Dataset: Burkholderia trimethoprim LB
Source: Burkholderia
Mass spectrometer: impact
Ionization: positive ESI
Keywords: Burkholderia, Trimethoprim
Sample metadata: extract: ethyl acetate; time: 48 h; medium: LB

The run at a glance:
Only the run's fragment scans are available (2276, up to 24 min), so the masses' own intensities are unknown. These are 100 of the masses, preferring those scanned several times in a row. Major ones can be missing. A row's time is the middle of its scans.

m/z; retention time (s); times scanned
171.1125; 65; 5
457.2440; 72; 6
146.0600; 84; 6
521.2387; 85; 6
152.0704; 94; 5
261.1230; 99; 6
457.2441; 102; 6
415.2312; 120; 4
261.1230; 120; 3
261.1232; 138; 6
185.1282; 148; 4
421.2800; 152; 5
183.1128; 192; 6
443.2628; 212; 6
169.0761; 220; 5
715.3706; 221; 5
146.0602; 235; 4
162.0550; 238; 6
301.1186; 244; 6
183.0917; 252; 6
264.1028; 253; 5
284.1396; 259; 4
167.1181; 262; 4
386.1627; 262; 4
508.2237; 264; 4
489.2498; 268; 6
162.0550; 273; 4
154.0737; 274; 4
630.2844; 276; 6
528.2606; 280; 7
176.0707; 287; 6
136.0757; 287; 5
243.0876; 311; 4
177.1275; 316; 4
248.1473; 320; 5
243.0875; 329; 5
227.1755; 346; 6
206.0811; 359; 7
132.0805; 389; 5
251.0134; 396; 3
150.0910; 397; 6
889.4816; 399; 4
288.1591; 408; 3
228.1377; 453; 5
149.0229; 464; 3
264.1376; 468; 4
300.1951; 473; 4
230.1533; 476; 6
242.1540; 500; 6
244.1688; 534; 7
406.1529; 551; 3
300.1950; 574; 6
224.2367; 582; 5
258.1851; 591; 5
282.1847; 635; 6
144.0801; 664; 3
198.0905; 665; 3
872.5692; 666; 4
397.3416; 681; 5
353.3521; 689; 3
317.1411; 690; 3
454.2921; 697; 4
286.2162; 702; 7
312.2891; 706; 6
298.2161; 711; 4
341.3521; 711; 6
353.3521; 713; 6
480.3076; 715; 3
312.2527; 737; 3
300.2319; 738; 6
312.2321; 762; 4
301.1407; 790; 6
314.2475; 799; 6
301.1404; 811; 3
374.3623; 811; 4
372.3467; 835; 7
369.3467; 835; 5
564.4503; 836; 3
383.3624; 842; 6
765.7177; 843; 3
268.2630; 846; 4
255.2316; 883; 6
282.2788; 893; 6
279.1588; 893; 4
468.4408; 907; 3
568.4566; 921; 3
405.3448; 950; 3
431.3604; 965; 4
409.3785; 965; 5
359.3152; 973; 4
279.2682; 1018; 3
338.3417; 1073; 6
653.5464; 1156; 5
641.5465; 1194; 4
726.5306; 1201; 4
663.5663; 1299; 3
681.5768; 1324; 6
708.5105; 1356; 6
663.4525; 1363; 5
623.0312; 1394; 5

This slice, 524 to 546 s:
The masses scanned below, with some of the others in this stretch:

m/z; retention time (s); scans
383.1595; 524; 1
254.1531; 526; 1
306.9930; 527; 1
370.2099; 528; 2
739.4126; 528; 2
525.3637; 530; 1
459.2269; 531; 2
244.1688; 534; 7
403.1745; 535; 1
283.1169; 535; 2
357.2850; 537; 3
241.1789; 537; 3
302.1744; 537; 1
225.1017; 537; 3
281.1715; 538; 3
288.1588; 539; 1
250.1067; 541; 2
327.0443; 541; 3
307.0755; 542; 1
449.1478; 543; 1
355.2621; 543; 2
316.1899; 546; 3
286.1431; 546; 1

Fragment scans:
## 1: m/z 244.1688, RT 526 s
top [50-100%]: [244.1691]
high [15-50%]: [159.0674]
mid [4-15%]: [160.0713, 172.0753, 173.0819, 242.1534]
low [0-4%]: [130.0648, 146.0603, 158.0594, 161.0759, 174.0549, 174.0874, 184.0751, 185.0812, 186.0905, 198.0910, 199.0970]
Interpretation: [M+H]+ of C16H21NO: HHQ, CCCCCCCc1cc(=O)c2ccccc2[nH]1. Likely class: Quinolines and derivatives.
Fragment ions: m/z 244.1691 C16H22NO+ precursor; m/z 172.0753 C11H10NO+ (*CCc1cc(=O)c2ccccc2[nH]1); m/z 159.0674 C10H9NO+•
Possible structures for C16H21NO [M+H]+ (probability): 0.98 HHQ, CCCCCCCc1cc(=O)c2ccccc2[nH]1; 0.02 something else

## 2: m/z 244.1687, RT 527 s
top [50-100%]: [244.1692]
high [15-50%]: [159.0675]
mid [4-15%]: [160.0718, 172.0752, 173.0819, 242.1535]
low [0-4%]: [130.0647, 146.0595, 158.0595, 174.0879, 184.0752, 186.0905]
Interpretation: [M+H]+ of C16H21NO: HHQ, CCCCCCCc1cc(=O)c2ccccc2[nH]1. Likely class: Quinolines and derivatives.
Fragment ions: m/z 244.1692 C16H22NO+ precursor; m/z 172.0752 C11H10NO+ (*CCc1cc(=O)c2ccccc2[nH]1); m/z 159.0675 C10H9NO+•
Possible structures for C16H21NO [M+H]+ (probability): 1.00 HHQ, CCCCCCCc1cc(=O)c2ccccc2[nH]1; 0.00 something else

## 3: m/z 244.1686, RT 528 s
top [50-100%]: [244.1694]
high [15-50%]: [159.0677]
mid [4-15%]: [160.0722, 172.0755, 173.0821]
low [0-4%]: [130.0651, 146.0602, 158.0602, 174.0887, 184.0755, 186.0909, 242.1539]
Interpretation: [M+H]+ of C16H21NO: HHQ, CCCCCCCc1cc(=O)c2ccccc2[nH]1. Likely class: Quinolines and derivatives.
Fragment ions: m/z 244.1694 C16H22NO+ precursor; m/z 172.0755 C11H10NO+ (*CCc1cc(=O)c2ccccc2[nH]1); m/z 159.0677 C10H9NO+•
Possible structures for C16H21NO [M+H]+ (probability): 1.00 HHQ, CCCCCCCc1cc(=O)c2ccccc2[nH]1; 0.00 something else

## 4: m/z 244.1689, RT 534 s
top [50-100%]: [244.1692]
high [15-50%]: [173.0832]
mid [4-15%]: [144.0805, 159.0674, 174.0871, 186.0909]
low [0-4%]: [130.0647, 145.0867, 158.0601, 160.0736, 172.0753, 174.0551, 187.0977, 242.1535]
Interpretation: Ion C16H22NO+, likely [M+H]+ of C16H21NO; structure open. Likely class: Quinolines and derivatives.
Fragment ions: m/z 244.1692 C16H22NO+ precursor; m/z 186.0909 C12H12NO+ loss of C4H10; m/z 173.0832 C11H11NO+•; m/z 172.0753 C11H10NO+ loss of C5H12; m/z 159.0674 C10H9NO+•; m/z 144.0805 C10H10N+ loss of C6H12O; m/z 130.0647 C9H8N+ loss of C7H14O
Possible structures for C16H21NO [M+H]+ (probability): 0.17 2-hexyl-1-methylquinolin-4-one, CCCCCCc1cc(=O)c2ccccc2n1C; 0.06 3-hexyl-2-methyl-1H-quinolin-4-one, CCCCCCc1c(C)[nH]c2ccccc2c1=O; 0.06 2-hexyl-3-methyl-1H-quinolin-4-one, CCCCCCc1[nH]c2ccccc2c(=O)c1C (in silico); 0.71 something else

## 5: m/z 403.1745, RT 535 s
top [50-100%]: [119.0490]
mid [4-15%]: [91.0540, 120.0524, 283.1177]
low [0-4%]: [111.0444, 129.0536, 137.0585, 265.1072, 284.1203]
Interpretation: Ion C22H27O7+, likely [M+H]+ of C22H26O7; structure open. Likely class: Benzene and substituted derivatives.
Fragment ions: m/z 283.1177 C14H19O6+ loss of C8H8O; m/z 119.0490 C8H7O+; m/z 91.0540 C7H7+

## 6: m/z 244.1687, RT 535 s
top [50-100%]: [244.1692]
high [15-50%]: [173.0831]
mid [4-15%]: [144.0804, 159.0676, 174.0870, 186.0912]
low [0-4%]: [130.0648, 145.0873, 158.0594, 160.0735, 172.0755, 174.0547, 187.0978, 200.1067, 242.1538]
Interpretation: Ion C16H22NO+, likely [M+H]+ of C16H21NO; structure open. Likely class: Quinolines and derivatives.
Fragment ions: m/z 244.1692 C16H22NO+ precursor; m/z 186.0912 C12H12NO+ loss of C4H10; m/z 173.0831 C11H11NO+•; m/z 172.0755 C11H10NO+ loss of C5H12; m/z 159.0676 C10H9NO+•; m/z 144.0804 C10H10N+ loss of C6H12O; m/z 130.0648 C9H8N+ loss of C7H14O
Possible structures for C16H21NO [M+H]+ (probability): 0.17 2-hexyl-1-methylquinolin-4-one, CCCCCCc1cc(=O)c2ccccc2n1C; 0.06 3-hexyl-2-methyl-1H-quinolin-4-one, CCCCCCc1c(C)[nH]c2ccccc2c1=O; 0.06 2-hexyl-3-methyl-1H-quinolin-4-one, CCCCCCc1[nH]c2ccccc2c(=O)c1C (in silico); 0.71 something else

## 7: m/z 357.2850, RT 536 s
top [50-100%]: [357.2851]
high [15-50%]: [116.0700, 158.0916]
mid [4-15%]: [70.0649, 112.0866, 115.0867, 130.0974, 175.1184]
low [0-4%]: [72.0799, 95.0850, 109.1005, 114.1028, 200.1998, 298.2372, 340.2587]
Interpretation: Arg-C12:0, C18H36N4O3, [M+H]+, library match (level 2). SMILES CCCCCCCCCCCC(=O)NC(CCCN=C(N)N)C(=O)O Chain, branch and double-bond positions are not determined. Class: Organic acids and derivatives > Carboxylic acids and derivatives.
Fragment ions: m/z 357.2851 C18H37N4O3+ precursor; m/z 340.2587 C18H34N3O3+ loss of NH3; m/z 298.2372 C17H32NO3+ loss of CH5N3; m/z 175.1184 C6H15N4O2+ loss of C12H22O; m/z 158.0916 C6H12N3O2+ loss of C12H25NO; m/z 130.0974 C5H12N3O+; m/z 116.0700 C5H10NO2+; m/z 115.0867 C5H11N2O+; m/z 114.1028 C5H12N3+; m/z 112.0866 C5H10N3+; m/z 109.1005 C8H13+; m/z 95.0850 C7H11+; m/z 72.0799 C4H10N+; m/z 70.0649 C4H8N+

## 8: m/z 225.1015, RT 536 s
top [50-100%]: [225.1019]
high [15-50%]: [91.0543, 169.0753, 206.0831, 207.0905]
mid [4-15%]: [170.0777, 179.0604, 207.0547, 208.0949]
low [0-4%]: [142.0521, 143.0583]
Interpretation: Composition C14H13N2O+; not identified further.
Fragment ions: m/z 225.1019 C14H13N2O+ precursor; m/z 207.0905 C14H11N2+ loss of H2O; m/z 206.0831 C14H10N2+•; m/z 179.0604 C12H7N2+ loss of C2H6O; m/z 169.0753 C11H9N2+ loss of C3H4O; m/z 91.0543 C7H7+ loss of C7H6N2O

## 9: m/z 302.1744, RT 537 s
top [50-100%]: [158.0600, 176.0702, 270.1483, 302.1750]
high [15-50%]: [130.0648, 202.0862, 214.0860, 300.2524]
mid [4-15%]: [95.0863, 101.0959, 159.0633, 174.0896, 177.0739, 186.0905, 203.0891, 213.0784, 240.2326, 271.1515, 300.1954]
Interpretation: Composition C18H24NO3+; not identified further.
Fragment ions: m/z 302.1750 C18H24NO3+ precursor; m/z 270.1483 C17H20NO2+ loss of CH4O; m/z 214.0860 C13H12NO2+ loss of C5H12O; m/z 213.0784 C13H11NO2+•; m/z 202.0862 C12H12NO2+ loss of C6H12O; m/z 186.0905 C12H12NO+ loss of C6H12O2; m/z 176.0702 C10H10NO2+ loss of C8H14O; m/z 158.0600 C10H8NO+ loss of C8H16O2; m/z 130.0648 C9H8N+ loss of C9H16O3; m/z 101.0959 C6H13O+; m/z 95.0863 C7H11+

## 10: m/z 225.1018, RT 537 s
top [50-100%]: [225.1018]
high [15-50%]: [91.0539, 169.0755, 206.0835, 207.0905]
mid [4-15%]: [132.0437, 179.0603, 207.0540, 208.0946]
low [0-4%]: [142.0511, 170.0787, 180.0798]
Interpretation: Composition C14H13N2O+; not identified further.
Fragment ions: m/z 225.1018 C14H13N2O+ precursor; m/z 207.0905 C14H11N2+ loss of H2O; m/z 206.0835 C14H10N2+•; m/z 180.0798 C13H10N+ loss of CH3NO; m/z 179.0603 C12H7N2+ loss of C2H6O; m/z 169.0755 C11H9N2+ loss of C3H4O; m/z 132.0437 C8H6NO+ loss of C6H7N; m/z 91.0539 C7H7+ loss of C7H6N2O

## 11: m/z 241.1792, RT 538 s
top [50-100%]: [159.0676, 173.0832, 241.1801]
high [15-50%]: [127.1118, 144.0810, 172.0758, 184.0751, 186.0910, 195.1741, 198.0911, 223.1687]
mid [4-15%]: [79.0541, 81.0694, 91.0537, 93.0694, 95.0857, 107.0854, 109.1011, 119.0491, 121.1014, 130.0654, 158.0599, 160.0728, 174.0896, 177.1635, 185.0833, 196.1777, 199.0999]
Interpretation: Composition C14H25O3+; not identified further. A better scan would help confirm this. Much of the strong signal is not assigned to this ion.

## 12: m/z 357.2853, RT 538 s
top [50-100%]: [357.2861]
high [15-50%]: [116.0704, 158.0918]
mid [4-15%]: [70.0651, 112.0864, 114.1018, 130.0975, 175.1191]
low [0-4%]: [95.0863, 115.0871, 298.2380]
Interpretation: Level 3: C18H36N4O3 | [M+H]+ | Arg-C12:0 or isomer | CCCCCCCCCCCC(=O)NC(CCCN=C(N)N)C(=O)O Branching and double-bond position are not determined by this spectrum. (Organic acids and derivatives / Carboxylic acids and derivatives).
Fragment ions: m/z 357.2861 C18H37N4O3+ precursor; m/z 298.2380 C17H32NO3+ loss of CH5N3; m/z 175.1191 C6H15N4O2+ loss of C12H22O; m/z 158.0918 C6H12N3O2+ loss of C12H25NO; m/z 130.0975 C5H12N3O+; m/z 116.0704 C5H10NO2+; m/z 115.0871 C5H11N2O+; m/z 114.1018 C5H12N3+; m/z 112.0864 C5H10N3+; m/z 95.0863 C7H11+; m/z 70.0651 C4H8N+

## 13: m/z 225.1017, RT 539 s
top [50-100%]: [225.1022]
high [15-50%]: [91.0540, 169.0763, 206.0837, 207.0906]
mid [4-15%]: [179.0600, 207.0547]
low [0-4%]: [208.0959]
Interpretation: Composition C14H13N2O+; not identified further.
Fragment ions: m/z 225.1022 C14H13N2O+ precursor; m/z 207.0906 C14H11N2+ loss of H2O; m/z 206.0837 C14H10N2+•; m/z 179.0600 C12H7N2+ loss of C2H6O; m/z 169.0763 C11H9N2+ loss of C3H4O; m/z 91.0540 C7H7+ loss of C7H6N2O

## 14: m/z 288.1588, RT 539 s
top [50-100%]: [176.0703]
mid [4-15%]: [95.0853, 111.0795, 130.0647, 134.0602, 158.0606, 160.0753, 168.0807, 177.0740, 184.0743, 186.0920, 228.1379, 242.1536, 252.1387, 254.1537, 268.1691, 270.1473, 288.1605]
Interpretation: Ion C17H22NO3+, likely [M+H]+ of C17H21NO3; structure open.
Fragment ions: m/z 288.1605 C17H22NO3+ precursor; m/z 270.1473 C17H20NO2+ loss of H2O; m/z 252.1387 C17H18NO+ loss of 2 H2O; m/z 242.1536 C16H20NO+ loss of CH2O2; m/z 228.1379 C15H18NO+ loss of C2H4O2; m/z 186.0920 C12H12NO+ loss of C5H10O2; m/z 176.0703 C10H10NO2+ loss of C7H12O; m/z 168.0807 C12H10N+ loss of C5H12O3; m/z 160.0753 C10H10NO+ loss of C7H12O2; m/z 158.0606 C10H8NO+ loss of C7H14O2; m/z 134.0602 C8H8NO+ loss of C9H14O2; m/z 130.0647 C9H8N+ loss of C8H14O3; m/z 111.0795 C7H11O+ loss of C10H11NO2; m/z 95.0853 C7H11+ loss of C10H11NO3

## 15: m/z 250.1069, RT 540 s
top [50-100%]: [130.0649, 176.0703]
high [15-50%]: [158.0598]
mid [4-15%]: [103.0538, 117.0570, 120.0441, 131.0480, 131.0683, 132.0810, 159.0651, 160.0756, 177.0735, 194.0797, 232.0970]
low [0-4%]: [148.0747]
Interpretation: Ion C13H16NO4+, likely [M+H]+ of C13H15NO4; structure open.
Fragment ions: m/z 232.0970 C13H14NO3+ loss of H2O; m/z 176.0703 C10H10NO2+ loss of C3H6O2; m/z 160.0756 C10H10NO+ loss of C3H6O3; m/z 158.0598 C10H8NO+ loss of C3H8O3; m/z 132.0810 C9H10N+ loss of C4H6O4; m/z 130.0649 C9H8N+ loss of C4H8O4; m/z 120.0441 C7H6NO+ loss of C6H10O3; m/z 103.0538 C8H7+ loss of C5H9NO4

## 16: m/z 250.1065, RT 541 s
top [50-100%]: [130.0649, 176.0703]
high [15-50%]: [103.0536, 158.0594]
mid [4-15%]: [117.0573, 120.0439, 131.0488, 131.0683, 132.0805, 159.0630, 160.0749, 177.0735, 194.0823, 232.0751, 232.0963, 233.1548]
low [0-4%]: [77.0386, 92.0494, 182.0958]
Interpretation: Ion C13H16NO4+, likely [M+H]+ of C13H15NO4; structure open.
Fragment ions: m/z 232.0963 C13H14NO3+ loss of H2O; m/z 176.0703 C10H10NO2+ loss of C3H6O2; m/z 160.0749 C10H10NO+ loss of C3H6O3; m/z 158.0594 C10H8NO+ loss of C3H8O3; m/z 132.0805 C9H10N+ loss of C4H6O4; m/z 131.0488 C9H7O+ loss of C4H9NO3; m/z 130.0649 C9H8N+ loss of C4H8O4; m/z 120.0439 C7H6NO+ loss of C6H10O3; m/z 103.0536 C8H7+ loss of C5H9NO4

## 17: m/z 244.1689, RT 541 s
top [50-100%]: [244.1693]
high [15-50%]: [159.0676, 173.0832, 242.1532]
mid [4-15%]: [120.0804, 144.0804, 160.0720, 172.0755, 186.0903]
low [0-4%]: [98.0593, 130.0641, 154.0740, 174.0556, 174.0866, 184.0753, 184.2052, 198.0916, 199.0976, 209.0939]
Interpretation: Ion C16H22NO+, likely [M+H]+ of C16H21NO; structure open. Likely class: Quinolines and derivatives.
Fragment ions: m/z 244.1693 C16H22NO+ precursor; m/z 186.0903 C12H12NO+ loss of C4H10; m/z 173.0832 C11H11NO+•; m/z 172.0755 C11H10NO+ loss of C5H12; m/z 159.0676 C10H9NO+•; m/z 144.0804 C10H10N+ loss of C6H12O; m/z 130.0641 C9H8N+ loss of C7H14O; m/z 120.0804 C8H10N+ loss of C8H12O; m/z 98.0593 C5H8NO+ loss of C11H14
Possible structures for C16H21NO [M+H]+ (probability): 0.24 2-hexyl-1-methylquinolin-4-one, CCCCCCc1cc(=O)c2ccccc2n1C; 0.09 3-hexyl-2-methyl-1H-quinolin-4-one, CCCCCCc1c(C)[nH]c2ccccc2c1=O; 0.07 HHQ, CCCCCCCc1cc(=O)c2ccccc2[nH]1; 0.60 something else

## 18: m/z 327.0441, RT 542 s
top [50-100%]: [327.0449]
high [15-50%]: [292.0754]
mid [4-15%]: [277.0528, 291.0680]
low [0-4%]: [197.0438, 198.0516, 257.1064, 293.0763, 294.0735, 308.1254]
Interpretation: Ion formula probably C18H13Cl2N2+.
Fragment ions: m/z 327.0449 C18H13Cl2N2+ precursor; m/z 292.0754 C18H13ClN2+•; m/z 291.0680 C18H12ClN2+ loss of HCl; m/z 277.0528 C17H10ClN2+ loss of CH3Cl; m/z 257.1064 C18H13N2+ loss of Cl2

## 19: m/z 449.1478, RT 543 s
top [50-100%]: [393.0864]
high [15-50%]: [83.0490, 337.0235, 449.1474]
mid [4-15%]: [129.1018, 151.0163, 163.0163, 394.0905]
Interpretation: [M+H]+ of C19H30O8P2; best candidate, uncertain: CC(C)(C)c1ccc(OP2(=O)OCC3(COP(=O)(O)OC3)CO2)c(C(C)(C)C)c1.
Fragment ions: m/z 449.1474 C19H31O8P2+ precursor; m/z 393.0864 C15H23O8P2+ loss of C4H8; m/z 337.0235 C11H15O8P2+ loss of C8H16; m/z 163.0163 C5H8O4P+; m/z 151.0163 C4H8O4P+; m/z 83.0490 C5H7O+
Possible structures for C19H30O8P2 [M+H]+ (probability): 0.55 CC(C)(C)c1ccc(OP2(=O)OCC3(COP(=O)(O)OC3)CO2)c(C(C)(C)C)c1; 0.45 something else

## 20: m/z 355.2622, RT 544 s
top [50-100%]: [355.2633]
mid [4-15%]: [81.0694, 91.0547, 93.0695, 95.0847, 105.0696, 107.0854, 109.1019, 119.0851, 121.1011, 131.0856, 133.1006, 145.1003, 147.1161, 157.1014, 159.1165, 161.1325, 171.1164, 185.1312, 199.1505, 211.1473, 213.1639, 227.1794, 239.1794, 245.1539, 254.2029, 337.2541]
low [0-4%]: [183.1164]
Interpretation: Composition C24H35O2+; not identified further. Likely class: Steroids and steroid derivatives.
Fragment ions: m/z 355.2633 C24H35O2+ precursor; m/z 337.2541 C24H33O+ loss of H2O; m/z 254.2029 C19H26+•; m/z 245.1539 C16H21O2+ loss of C8H14; m/z 239.1794 C18H23+ loss of C6H12O2; m/z 227.1794 C17H23+ loss of C7H12O2; m/z 213.1639 C16H21+ loss of C8H14O2; m/z 211.1473 C16H19+ loss of C8H16O2; m/z 183.1164 C14H15+ loss of C10H20O2; m/z 171.1164 C13H15+ loss of C11H20O2; m/z 161.1325 C12H17+ loss of C12H18O2; m/z 159.1165 C12H15+ loss of C12H20O2; m/z 157.1014 C12H13+ loss of C12H22O2; m/z 147.1161 C11H15+; m/z 145.1003 C11H13+; m/z 133.1006 C10H13+; m/z 131.0856 C10H11+; m/z 121.1011 C9H13+; m/z 119.0851 C9H11+; m/z 109.1019 C8H13+; m/z 107.0854 C8H11+; m/z 105.0696 C8H9+; m/z 95.0847 C7H11+; m/z 93.0695 C7H9+; m/z 91.0547 C7H7+; m/z 81.0694 C6H9+

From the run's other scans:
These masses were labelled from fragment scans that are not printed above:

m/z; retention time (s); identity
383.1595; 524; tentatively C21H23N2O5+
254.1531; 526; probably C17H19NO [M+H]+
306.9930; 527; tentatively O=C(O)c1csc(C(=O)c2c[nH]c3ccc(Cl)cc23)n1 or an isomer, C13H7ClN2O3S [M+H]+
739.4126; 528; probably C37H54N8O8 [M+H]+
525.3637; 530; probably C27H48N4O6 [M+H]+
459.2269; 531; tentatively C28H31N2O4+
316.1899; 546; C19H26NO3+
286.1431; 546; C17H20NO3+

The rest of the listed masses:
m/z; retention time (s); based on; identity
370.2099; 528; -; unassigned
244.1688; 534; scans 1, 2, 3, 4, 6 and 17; HHQ, C16H21NO [M+H]+
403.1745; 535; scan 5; probably C22H26O7 [M+H]+
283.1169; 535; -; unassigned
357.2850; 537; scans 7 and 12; putatively Arg-C12:0 or an isomer, C18H36N4O3 [M+H]+
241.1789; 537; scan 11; probably C14H25O3+ (the spectrum may be mixed)
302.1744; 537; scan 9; C18H24NO3+
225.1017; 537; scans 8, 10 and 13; C14H13N2O+
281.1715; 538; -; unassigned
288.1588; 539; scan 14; probably C17H21NO3 [M+H]+
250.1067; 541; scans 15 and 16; probably C13H15NO4 [M+H]+
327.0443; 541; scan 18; tentatively C18H13Cl2N2+
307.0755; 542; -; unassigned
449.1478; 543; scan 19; tentatively CC(C)(C)c1ccc(OP2(=O)OCC3(COP(=O)(O)OC3)CO2)c(C(C)(C)C)c1, C19H30O8P2 [M+H]+, usually a lab contaminant
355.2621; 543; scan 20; C24H35O2+